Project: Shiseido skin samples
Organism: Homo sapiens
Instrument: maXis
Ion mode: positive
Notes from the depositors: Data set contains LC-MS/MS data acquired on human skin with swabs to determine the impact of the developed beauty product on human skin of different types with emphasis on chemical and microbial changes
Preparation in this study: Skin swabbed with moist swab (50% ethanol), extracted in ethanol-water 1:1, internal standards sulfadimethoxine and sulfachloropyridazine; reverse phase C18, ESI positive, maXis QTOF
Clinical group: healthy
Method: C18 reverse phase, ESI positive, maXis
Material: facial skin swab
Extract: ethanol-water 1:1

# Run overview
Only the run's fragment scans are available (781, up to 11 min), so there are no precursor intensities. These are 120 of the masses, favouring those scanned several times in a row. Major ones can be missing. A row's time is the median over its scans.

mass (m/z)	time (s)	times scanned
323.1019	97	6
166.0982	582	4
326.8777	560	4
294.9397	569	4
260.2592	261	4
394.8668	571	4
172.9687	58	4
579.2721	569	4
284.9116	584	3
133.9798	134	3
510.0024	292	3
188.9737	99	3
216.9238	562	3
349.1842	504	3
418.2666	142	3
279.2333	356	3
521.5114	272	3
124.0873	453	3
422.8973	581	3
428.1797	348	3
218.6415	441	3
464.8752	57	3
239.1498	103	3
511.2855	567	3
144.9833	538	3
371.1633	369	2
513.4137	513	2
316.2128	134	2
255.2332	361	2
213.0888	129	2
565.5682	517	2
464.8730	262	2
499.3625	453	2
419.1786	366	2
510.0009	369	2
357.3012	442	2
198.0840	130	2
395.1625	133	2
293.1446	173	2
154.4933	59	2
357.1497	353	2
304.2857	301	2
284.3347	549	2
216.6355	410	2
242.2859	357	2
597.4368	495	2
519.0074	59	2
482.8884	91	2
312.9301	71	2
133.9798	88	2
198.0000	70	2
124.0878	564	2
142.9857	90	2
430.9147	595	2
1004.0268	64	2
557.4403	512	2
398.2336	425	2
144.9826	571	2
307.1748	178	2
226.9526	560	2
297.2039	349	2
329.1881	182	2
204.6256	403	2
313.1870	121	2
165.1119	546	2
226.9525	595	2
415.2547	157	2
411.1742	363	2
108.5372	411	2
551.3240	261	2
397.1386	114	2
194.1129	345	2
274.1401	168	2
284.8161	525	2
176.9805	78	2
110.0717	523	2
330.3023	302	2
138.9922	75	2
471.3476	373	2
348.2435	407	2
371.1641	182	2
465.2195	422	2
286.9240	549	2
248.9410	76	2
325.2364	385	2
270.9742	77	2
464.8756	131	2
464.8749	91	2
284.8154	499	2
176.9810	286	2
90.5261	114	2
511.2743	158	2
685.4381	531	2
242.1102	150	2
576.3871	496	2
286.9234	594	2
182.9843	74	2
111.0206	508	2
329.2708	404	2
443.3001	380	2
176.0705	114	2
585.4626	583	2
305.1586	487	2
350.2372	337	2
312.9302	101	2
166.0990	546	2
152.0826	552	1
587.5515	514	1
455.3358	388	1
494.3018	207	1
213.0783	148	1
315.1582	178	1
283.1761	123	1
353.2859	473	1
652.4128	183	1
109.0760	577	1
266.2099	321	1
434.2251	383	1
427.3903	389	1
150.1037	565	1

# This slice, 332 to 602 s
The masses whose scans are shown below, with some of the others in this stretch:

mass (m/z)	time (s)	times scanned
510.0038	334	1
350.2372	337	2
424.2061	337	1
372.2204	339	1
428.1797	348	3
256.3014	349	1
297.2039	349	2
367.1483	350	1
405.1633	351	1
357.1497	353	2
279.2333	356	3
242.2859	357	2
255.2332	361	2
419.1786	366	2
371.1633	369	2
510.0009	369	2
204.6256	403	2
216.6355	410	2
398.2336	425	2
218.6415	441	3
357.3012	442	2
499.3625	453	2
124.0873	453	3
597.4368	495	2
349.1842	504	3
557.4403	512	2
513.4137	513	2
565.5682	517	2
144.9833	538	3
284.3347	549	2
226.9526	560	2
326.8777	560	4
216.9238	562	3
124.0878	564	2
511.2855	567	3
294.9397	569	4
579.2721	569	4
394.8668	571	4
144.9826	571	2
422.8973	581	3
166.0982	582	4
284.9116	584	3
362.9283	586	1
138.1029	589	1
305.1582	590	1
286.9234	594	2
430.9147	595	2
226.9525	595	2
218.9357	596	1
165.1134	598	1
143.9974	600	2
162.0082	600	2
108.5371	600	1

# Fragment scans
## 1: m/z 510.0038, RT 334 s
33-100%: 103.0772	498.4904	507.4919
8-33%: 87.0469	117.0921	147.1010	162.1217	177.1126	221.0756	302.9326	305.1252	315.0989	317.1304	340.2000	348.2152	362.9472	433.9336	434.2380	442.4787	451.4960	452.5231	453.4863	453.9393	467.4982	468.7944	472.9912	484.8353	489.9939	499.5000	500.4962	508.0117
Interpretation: Mass differences fit HF to 489.9939, C4H8 to 453.9393.

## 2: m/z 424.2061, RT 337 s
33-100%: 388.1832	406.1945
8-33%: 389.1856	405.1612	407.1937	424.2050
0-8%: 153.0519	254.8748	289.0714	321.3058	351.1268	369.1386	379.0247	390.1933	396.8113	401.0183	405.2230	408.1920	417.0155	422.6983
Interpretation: Tentative formulas, best first: C24H27FN3O3+ 0.14. Mass differences fit H2O to 406.1945, 2 H2O to 388.1832.

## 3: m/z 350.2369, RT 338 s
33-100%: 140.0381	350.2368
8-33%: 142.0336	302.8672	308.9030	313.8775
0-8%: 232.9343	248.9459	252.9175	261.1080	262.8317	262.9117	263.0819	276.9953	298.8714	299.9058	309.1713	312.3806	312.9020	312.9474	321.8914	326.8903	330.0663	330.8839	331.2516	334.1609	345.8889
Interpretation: Tentatively 2-[methyl(tetradecanoyl)amino]ethanesulfonic acid, CCCCCCCCCCCCCC(=O)N(C)CCS(=O)(=O)O or a related isomer (C17H35NO4S, [M+H]+). Class: Fatty Acyls. A better scan would help confirm this.
Peak assignments: 140.0381 = C3H10NO3S+ | 142.0336 = C6H8NOS+ | 350.2368 = precursor

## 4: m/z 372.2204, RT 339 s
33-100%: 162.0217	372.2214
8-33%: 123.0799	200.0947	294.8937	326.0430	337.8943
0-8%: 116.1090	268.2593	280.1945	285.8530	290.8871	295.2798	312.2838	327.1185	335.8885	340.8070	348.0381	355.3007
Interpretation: Elutes with scan 3, and together they fit one molecule, C17H35NO4S, as [M+H]+ there and [M+Na]+ here. Tentatively 2-[methyl(tetradecanoyl)amino]ethanesulfonic acid, CCCCCCCCCCCCCC(=O)N(C)CCS(=O)(=O)O or a related isomer (C17H35NO4S, [M+Na]+). Class: Fatty Acyls. This ion alone may not settle the call.
Peak assignments: 116.1090 = C6H14NO+ | 162.0217 = C5H8NO3S+ | 280.1945 = C13H30NO3S+ (C4H5NaO lost) | 372.2214 = precursor

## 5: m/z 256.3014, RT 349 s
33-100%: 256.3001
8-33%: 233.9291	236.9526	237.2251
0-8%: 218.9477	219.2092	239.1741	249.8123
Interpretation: Best ion formula, uncertain: C17H38N+. May be an in-source fragment.

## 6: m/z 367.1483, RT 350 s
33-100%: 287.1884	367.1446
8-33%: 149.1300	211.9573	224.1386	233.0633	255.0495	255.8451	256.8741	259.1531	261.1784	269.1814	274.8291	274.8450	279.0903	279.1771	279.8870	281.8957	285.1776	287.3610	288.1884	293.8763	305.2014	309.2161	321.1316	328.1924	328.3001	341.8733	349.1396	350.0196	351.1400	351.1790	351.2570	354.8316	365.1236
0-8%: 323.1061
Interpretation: Mass differences fit H2O to 349.1396, SO3 to 287.1884.

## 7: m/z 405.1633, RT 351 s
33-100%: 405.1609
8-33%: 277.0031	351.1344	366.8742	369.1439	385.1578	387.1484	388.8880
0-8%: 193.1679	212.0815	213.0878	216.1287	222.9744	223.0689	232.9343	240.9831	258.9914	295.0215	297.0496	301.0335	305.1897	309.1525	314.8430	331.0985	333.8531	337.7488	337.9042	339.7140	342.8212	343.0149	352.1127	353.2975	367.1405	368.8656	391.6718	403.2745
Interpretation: Mass differences fit HF to 385.1578, 2 H2O to 369.1439, 3 H2O to 351.1344.

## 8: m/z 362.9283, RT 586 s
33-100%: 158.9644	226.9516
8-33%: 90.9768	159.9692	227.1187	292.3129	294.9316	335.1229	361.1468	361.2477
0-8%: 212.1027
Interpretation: Likely salt cluster ion.

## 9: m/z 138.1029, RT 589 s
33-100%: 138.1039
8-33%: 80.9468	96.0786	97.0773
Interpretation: Best ion formula, uncertain: C7H12N3+.

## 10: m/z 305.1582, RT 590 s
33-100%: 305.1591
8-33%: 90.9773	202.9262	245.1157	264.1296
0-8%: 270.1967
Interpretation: Best ion formula, uncertain: C12H26NaO7+. This ion alone may not settle the call.

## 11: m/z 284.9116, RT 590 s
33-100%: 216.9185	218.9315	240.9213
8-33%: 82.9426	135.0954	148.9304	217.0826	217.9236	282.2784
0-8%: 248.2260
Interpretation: Likely inorganic or metal-containing ion. A better scan would help confirm this.

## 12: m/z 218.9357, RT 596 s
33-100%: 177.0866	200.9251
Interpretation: Likely inorganic or metal-containing ion. A better scan would help confirm this.

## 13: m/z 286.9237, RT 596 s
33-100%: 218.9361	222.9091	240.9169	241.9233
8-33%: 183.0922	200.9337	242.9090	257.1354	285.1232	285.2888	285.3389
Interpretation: Likely inorganic or metal-containing ion. A better scan would help confirm this.

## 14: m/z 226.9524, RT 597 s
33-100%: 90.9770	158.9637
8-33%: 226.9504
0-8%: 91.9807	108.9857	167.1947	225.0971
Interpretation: Likely salt cluster ion.

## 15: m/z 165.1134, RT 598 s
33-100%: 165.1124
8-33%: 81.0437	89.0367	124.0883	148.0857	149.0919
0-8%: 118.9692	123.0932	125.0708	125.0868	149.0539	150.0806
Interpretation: Best ion formula, uncertain: C8H13N4+.
Peak assignments: 81.0437 = C4H5N2+ (C4H8N2 lost) | 123.0932 = C7H11N2+ (CH2N2 lost) | 124.0883 = C6H10N3+ (C2H3N lost) | 148.0857 = C8H10N3+ (NH3 lost) | 165.1124 = precursor

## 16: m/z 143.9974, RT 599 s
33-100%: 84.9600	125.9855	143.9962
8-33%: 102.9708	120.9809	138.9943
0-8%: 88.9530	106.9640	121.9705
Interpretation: Likely inorganic or metal-containing ion.

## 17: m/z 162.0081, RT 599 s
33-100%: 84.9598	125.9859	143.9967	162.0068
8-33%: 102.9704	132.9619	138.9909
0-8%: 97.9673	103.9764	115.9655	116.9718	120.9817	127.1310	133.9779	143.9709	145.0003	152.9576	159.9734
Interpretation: Likely inorganic or metal-containing ion.

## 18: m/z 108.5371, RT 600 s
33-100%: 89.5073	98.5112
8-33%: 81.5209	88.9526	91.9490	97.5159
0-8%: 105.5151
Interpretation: Likely inorganic or metal-containing ion. A better scan would help confirm this.

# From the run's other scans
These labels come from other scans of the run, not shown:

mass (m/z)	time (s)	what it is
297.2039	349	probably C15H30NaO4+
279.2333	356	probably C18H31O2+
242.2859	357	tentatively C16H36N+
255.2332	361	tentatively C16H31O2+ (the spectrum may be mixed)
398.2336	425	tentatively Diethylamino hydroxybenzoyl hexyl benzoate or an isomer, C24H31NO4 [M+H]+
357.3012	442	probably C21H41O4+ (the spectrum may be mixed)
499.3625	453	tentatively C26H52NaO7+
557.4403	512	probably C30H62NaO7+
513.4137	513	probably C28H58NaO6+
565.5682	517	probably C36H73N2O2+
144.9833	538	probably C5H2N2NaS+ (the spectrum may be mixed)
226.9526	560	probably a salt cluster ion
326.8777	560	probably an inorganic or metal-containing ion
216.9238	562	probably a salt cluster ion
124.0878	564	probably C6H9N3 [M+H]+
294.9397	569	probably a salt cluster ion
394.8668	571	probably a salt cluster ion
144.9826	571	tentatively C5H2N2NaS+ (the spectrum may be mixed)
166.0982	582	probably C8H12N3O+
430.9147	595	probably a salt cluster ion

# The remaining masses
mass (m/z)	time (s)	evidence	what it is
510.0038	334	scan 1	unlabelled
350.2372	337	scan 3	tentatively 2-[methyl(tetradecanoyl)amino]ethanesulfonic acid or an isomer, C17H35NO4S [M+H]+
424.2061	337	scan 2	unlabelled
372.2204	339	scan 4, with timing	probably [M+Na]+ of the molecule that gives 350.2372 (C17H35NO4S)
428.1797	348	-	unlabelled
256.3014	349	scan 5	tentatively C17H38N+
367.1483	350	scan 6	unlabelled
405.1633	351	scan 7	unlabelled
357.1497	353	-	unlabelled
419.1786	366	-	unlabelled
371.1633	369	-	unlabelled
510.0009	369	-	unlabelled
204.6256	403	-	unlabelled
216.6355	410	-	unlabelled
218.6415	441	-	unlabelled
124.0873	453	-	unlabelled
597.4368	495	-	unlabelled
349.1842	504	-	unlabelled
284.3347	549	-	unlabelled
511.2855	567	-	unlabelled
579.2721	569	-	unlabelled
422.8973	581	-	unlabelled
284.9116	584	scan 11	probably an inorganic or metal-containing ion
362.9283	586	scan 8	probably a salt cluster ion
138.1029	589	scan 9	tentatively C7H12N3+
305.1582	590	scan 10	tentatively C12H26NaO7+
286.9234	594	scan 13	probably an inorganic or metal-containing ion
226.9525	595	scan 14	probably a salt cluster ion
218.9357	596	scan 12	probably an inorganic or metal-containing ion
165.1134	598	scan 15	tentatively C8H13N4+
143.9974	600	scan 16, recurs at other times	probably an inorganic or metal-containing ion (perhaps background, or a peak's tail)
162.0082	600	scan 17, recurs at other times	probably an inorganic or metal-containing ion (perhaps background, or a peak's tail)
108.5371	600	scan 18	probably an inorganic or metal-containing ion

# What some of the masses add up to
- At 337 s, 2 masses probably come from one molecule, tentatively 2-[methyl(tetradecanoyl)amino]ethanesulfonic acid or an isomer (C17H35NO4S): 350.2372 [M+H]+ and 372.2204 [M+Na]+.